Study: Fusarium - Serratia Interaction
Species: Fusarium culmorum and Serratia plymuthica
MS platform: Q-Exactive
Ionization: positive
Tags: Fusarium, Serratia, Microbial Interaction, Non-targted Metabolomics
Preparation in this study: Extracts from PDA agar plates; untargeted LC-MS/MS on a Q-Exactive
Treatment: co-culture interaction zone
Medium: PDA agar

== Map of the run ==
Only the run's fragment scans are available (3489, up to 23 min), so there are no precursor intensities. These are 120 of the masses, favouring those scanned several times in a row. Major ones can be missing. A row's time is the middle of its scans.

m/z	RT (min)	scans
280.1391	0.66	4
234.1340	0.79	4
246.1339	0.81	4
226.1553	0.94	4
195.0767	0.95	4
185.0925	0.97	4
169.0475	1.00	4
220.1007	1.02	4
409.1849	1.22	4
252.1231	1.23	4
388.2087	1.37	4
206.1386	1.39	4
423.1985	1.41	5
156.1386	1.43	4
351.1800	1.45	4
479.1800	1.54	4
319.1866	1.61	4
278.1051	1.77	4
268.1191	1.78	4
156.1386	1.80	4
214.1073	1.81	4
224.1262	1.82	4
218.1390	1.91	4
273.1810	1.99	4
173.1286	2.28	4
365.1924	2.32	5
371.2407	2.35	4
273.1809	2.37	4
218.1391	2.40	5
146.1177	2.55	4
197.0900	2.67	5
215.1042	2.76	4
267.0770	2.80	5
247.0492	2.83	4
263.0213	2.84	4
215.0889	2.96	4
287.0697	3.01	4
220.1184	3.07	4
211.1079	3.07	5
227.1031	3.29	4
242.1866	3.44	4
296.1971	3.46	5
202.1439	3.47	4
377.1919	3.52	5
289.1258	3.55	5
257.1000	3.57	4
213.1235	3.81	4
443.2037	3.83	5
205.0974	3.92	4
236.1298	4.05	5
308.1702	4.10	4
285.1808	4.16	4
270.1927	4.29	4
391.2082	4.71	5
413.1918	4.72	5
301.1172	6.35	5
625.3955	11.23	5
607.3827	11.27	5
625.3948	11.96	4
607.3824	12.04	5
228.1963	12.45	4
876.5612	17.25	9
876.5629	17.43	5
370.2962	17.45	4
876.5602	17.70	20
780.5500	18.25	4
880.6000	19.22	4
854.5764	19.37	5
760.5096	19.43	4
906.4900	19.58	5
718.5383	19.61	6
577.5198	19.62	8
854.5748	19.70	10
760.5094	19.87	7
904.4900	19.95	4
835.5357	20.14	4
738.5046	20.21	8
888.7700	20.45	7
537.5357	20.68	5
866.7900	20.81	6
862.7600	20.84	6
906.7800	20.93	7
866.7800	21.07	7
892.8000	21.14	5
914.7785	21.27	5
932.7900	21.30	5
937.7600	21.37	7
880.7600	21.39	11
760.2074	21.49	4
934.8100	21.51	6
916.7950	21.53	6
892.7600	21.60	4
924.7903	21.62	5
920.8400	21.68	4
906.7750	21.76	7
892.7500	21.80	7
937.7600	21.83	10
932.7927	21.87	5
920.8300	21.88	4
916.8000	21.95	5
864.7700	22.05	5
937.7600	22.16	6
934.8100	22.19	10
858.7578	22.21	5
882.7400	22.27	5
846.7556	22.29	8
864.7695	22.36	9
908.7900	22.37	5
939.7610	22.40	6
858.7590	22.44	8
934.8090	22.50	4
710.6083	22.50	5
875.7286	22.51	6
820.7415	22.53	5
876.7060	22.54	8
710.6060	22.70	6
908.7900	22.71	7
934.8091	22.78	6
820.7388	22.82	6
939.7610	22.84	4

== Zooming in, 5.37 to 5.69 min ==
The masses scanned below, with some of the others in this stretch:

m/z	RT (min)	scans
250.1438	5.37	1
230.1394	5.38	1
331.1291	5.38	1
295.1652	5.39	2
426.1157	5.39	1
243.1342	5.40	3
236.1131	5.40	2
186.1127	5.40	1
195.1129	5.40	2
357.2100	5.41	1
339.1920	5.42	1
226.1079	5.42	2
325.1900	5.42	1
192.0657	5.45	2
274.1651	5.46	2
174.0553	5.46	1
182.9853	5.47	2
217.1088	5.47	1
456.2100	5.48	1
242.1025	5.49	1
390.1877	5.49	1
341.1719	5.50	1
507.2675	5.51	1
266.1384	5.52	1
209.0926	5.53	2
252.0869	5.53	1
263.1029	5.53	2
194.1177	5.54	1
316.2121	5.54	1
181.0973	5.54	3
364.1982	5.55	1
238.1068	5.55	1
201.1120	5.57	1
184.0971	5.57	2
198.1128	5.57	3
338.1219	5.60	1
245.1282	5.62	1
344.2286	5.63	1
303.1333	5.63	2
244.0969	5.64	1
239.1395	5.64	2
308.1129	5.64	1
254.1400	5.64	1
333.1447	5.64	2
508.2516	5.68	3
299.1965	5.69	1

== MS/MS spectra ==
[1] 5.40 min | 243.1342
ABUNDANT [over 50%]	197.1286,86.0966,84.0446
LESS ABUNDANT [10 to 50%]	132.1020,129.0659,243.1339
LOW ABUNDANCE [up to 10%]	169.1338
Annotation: Ion C11H19N2O4+, likely [M+H]+ of C11H18N2O4; structure open. Class: Carboxylic acids and derivatives.
Candidates for C11H18N2O4 [M+H]+, with the chance of each:
3-(5-butan-2-yl-3,6-dioxopiperazin-2-yl)propanoic acid, CCC(C)C1NC(=O)C(CCC(=O)O)NC1=O: 0.07
PyroglutamylIsoleucine, CCC(C)C(NC(=O)C1CCC(=O)N1)C(=O)O: 0.06
Pyroglutamylleucine, CC(C)CC(NC(=O)C1CCC(=O)N1)C(=O)O: 0.05
something else: 0.82

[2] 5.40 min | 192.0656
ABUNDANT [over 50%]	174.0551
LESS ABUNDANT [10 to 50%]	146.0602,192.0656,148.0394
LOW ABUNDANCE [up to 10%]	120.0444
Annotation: Ion formula C10H10NO3+; adduct and structure open.

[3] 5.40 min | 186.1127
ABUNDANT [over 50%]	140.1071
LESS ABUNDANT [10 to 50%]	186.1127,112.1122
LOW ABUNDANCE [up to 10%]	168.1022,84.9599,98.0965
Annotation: Assigned product ions: 140.1071 C8H14NO+, 112.1122 C7H14N+. Ion formula C9H16NO3+; adduct and structure open.

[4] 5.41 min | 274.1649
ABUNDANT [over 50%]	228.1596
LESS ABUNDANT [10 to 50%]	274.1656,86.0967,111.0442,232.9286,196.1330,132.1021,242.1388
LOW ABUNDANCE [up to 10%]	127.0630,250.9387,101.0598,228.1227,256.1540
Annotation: Ion C13H24NO5+, likely [M+H]+ of C13H23NO5; structure open. Class: Carboxylic acids and derivatives.

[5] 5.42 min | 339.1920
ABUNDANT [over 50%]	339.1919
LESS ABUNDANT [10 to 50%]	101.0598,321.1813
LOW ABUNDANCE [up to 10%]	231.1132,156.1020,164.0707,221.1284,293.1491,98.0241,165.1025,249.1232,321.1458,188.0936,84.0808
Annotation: Best ion formula, uncertain: C17H27N2O5+.

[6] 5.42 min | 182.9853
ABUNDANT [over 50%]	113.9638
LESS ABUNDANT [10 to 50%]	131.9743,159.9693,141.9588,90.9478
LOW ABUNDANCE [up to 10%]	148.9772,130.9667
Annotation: Likely inorganic or metal-containing ion.

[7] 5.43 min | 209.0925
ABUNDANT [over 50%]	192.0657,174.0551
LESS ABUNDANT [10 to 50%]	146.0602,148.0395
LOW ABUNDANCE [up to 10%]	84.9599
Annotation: Assigned product ions: 192.0657 C10H10NO3+, 174.0551 C10H8NO2+, 148.0395 C8H6NO2+, 146.0602 C9H8NO+. Ion formula C10H13N2O3+; adduct and structure open.

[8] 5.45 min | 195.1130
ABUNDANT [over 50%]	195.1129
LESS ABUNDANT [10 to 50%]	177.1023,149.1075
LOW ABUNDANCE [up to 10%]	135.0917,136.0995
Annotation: Ion C10H15N2O2+, likely [M+H]+ of C10H14N2O2; structure open.
Candidates for C10H14N2O2 [M+H]+, with the chance of each:
Cc1nc(C)c(CCC(=O)O)nc1C (in silico): 0.14
something else: 0.86

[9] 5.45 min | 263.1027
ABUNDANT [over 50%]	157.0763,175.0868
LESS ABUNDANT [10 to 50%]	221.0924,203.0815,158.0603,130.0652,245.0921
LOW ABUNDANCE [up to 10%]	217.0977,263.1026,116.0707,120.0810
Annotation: Ion C13H15N2O4+, likely [M+H]+ of C13H14N2O4; structure open. Class: Indoles and derivatives.
Candidates for C13H14N2O4 [M+H]+, with the chance of each:
CC(=O)N1C(C(=O)O)CC2(O)c3ccccc3NC12: 0.40
2-acetamido-3-(2-oxo-1,3-dihydroindol-3-yl)propanoic acid, CC(=O)NC(CC1C(=O)Nc2ccccc21)C(=O)O: 0.16
something else: 0.44

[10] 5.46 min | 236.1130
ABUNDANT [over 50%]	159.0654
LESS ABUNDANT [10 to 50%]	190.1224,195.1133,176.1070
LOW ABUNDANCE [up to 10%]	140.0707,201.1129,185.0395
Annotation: Tentatively triacetin, CC(=O)OCC(COC(C)=O)OC(C)=O (C9H14O6, [M+NH4]+). A better scan would help confirm this.
Candidates for C9H14O6 [M+NH4]+, with the chance of each:
triacetin, CC(=O)OCC(COC(C)=O)OC(C)=O: 0.53
something else: 0.47

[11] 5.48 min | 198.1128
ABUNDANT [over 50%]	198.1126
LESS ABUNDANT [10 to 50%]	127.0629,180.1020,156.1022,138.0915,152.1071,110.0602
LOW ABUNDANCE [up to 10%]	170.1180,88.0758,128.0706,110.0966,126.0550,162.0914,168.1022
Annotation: Assigned ions: 180.1020 C10H14NO2+, 156.1022 C8H14NO2+. Ion formula C10H16NO3+; adduct and structure open.

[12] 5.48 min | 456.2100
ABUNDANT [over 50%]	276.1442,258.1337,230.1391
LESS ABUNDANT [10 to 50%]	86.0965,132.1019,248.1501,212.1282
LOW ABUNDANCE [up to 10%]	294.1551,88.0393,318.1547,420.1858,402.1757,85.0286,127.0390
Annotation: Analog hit: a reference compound | CC(C)CC(NC(C=O)C(O)C(O)C(O)CO)C(=O)O | [M+H]+ | delta +162.0528 | +C6H10O5. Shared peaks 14, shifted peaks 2. That gives C18H33NO12 ([M+H]+). The link is tentative.

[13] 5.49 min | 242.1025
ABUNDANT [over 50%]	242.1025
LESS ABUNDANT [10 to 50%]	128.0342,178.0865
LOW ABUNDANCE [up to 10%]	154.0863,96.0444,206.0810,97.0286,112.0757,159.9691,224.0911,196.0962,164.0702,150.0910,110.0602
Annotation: Ion C11H16NO5+, likely [M+H]+ of C11H15NO5; structure open.

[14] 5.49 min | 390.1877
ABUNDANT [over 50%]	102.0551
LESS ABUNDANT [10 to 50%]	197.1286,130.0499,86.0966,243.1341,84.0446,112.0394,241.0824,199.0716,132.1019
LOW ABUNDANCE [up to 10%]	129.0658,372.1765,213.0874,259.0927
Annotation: Fragments: 197.1286 C10H17N2O2+, 130.0499 C5H8NO3+, 102.0551 C4H8NO2+. Ion C16H28N3O8+, likely [M+H]+ of C16H27N3O8; structure open.

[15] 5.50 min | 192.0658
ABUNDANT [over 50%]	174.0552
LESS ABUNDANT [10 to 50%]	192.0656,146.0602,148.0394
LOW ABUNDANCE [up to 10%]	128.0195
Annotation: Ion formula C10H10NO3+; adduct and structure open.

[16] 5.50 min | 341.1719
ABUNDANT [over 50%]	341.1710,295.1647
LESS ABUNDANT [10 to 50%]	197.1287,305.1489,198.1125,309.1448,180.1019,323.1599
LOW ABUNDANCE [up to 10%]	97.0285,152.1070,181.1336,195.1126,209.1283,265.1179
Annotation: Ion formula C16H25N2O6+; adduct and structure open.
Candidates for C16H24N2O6 [M+H]+, with the chance of each:
Miridesap, O=C(O)C1CCCN1C(=O)CCCCC(=O)N1CCCC1C(=O)O: 0.18
something else: 0.82

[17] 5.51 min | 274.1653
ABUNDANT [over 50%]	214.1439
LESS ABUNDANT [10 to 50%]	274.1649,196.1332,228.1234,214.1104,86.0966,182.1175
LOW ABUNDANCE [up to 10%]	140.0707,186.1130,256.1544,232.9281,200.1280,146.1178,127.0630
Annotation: Ion C13H24NO5+, likely [M+H]+ of C13H23NO5; structure open. Class: Carboxylic acids and derivatives.

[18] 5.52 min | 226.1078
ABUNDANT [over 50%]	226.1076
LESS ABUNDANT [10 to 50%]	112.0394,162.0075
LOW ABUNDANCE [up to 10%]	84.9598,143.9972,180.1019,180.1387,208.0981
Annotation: Best ion formula, uncertain: C11H16NO4+. Another ion of the same compound would help confirm this.

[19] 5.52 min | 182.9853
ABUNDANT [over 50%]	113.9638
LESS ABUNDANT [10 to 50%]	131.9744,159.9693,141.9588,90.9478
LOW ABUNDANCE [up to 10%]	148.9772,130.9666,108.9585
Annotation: Likely inorganic or metal-containing ion.

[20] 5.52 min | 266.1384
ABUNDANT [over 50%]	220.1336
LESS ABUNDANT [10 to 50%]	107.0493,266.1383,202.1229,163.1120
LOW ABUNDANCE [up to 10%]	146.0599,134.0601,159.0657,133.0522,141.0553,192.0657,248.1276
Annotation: Ion formula C14H20NO4+; adduct and structure open.

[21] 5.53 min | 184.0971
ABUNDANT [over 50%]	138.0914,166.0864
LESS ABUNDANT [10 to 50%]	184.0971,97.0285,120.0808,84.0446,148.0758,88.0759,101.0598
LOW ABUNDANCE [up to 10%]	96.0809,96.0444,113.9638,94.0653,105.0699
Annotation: Ion C9H14NO3+, likely [M+H]+ of C9H13NO3; structure open.

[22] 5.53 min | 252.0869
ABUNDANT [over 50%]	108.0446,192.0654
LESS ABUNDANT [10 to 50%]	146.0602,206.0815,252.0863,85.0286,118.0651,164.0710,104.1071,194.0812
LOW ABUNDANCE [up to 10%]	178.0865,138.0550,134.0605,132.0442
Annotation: Ion C12H14NO5+, likely [M+H]+ of C12H13NO5; structure open.

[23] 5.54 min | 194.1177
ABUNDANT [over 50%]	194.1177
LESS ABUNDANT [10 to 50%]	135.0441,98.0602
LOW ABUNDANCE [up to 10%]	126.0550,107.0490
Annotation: Ion formula C11H16NO2+; adduct and structure open.

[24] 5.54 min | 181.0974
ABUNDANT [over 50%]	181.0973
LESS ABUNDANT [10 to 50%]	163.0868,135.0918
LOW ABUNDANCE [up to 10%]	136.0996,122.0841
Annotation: Ion formula C9H13N2O2+; adduct and structure open.

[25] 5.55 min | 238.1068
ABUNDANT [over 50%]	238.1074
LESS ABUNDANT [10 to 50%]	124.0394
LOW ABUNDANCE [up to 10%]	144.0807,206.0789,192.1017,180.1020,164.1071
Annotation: Fragments: 192.1017 C11H14NO2+, 180.1020 C10H14NO2+, 144.0807 C10H10N+, 124.0394 C6H6NO2+. Ion C12H16NO4+, likely [M+H]+ of C12H15NO4; structure open. Class: Pyridines and derivatives.

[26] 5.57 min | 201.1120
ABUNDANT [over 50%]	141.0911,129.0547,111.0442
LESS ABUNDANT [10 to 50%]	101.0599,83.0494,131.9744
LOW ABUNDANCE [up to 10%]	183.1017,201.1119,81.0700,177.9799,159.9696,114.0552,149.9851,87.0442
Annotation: Fragments: 141.0911 C8H13O2+, 129.0547 C6H9O3+, 111.0442 C6H7O2+. Ion formula C10H17O4+; adduct and structure open.
Candidates for C10H16O4 [M+H]+, with the chance of each:
1,6-dioxacyclododecane-7,12-dione, O=C1CCCCC(=O)OCCCCO1: 0.24
2,2-dimethyl-1,4-dioxecane-5,10-dione, CC1(C)COC(=O)CCCCC(=O)O1: 0.05
3-methyl-1,5-dioxacycloundecane-6,11-dione, CC1COC(=O)CCCCC(=O)OC1: 0.04
2,3-dimethyl-1,4-dioxecane-5,10-dione, CC1OC(=O)CCCCC(=O)OC1C: 0.04
something else: 0.63

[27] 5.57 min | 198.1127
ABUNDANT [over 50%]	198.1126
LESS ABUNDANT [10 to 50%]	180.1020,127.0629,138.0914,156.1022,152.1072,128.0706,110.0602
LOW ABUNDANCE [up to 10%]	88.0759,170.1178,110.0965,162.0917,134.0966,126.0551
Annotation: Ion formula C10H16NO3+; adduct and structure open.

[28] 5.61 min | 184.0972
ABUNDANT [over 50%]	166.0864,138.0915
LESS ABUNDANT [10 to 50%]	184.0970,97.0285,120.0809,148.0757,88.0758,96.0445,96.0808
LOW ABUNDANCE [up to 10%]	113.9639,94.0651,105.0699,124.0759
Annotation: Ion C9H14NO3+, likely [M+H]+ of C9H13NO3; structure open.

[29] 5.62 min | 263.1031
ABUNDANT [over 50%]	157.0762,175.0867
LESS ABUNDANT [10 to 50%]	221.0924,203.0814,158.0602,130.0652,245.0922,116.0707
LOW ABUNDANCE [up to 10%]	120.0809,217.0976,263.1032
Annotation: Assigned product ions: 221.0924 C11H13N2O3+, 203.0814 C11H11N2O2+, 175.0867 C10H11N2O+, 158.0602 C10H8NO+, 157.0762 C10H9N2+, 130.0652 C9H8N+. Ion formula C13H15N2O4+; adduct and structure open.

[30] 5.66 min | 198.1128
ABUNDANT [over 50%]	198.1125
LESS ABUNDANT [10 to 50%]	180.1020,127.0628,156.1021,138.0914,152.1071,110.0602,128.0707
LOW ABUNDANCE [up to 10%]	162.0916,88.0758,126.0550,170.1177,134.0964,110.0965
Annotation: Peaks explained: 180.1020 C10H14NO2+, 156.1021 C8H14NO2+, 152.1071 C9H14NO+, 138.0914 C8H12NO+. Ion formula C10H16NO3+; adduct and structure open.

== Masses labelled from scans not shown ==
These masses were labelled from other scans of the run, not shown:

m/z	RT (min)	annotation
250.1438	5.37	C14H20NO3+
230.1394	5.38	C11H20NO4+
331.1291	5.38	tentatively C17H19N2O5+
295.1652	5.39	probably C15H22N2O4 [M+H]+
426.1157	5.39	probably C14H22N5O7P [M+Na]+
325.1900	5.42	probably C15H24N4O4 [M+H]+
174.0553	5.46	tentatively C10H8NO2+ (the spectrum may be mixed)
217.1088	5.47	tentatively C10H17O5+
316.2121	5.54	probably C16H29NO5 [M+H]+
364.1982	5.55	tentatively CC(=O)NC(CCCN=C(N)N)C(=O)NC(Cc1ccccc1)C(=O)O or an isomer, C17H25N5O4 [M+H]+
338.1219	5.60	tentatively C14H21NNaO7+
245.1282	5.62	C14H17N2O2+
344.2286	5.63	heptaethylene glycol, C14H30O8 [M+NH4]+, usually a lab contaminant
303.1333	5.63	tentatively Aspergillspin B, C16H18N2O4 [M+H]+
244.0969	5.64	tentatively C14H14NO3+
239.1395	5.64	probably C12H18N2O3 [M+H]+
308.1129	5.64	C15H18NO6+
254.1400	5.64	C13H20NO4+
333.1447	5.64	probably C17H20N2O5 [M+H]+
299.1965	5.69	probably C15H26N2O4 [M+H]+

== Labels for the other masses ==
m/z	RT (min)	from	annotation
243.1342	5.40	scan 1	probably C11H18N2O4 [M+H]+
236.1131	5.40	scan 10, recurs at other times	tentatively triacetin, C9H14O6 [M+NH4]+ (perhaps background, or a peak's tail)
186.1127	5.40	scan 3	C9H16NO3+
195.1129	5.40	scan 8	probably C10H14N2O2 [M+H]+
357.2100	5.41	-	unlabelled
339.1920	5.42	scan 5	tentatively C17H27N2O5+
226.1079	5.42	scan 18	tentatively C11H16NO4+
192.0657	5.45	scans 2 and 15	C10H10NO3+
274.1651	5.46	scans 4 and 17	probably C13H23NO5 [M+H]+
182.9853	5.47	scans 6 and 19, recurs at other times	probably an inorganic or metal-containing ion (perhaps background, or a peak's tail)
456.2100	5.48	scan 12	probably C18H33NO12 [M+H]+
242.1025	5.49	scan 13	probably C11H15NO5 [M+H]+
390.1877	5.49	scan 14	probably C16H27N3O8 [M+H]+
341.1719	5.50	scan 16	C16H25N2O6+
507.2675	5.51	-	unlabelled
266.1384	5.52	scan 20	C14H20NO4+
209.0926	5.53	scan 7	C10H13N2O3+
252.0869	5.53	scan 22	probably C12H13NO5 [M+H]+
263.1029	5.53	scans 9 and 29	probably C13H14N2O4 [M+H]+
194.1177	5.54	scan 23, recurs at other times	C11H16NO2+ (perhaps background, or a peak's tail)
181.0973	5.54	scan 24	C9H13N2O2+
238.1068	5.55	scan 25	probably C12H15NO4 [M+H]+
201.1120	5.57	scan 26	C10H17O4+
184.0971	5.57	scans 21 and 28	probably C9H13NO3 [M+H]+
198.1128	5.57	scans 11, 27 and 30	C10H16NO3+
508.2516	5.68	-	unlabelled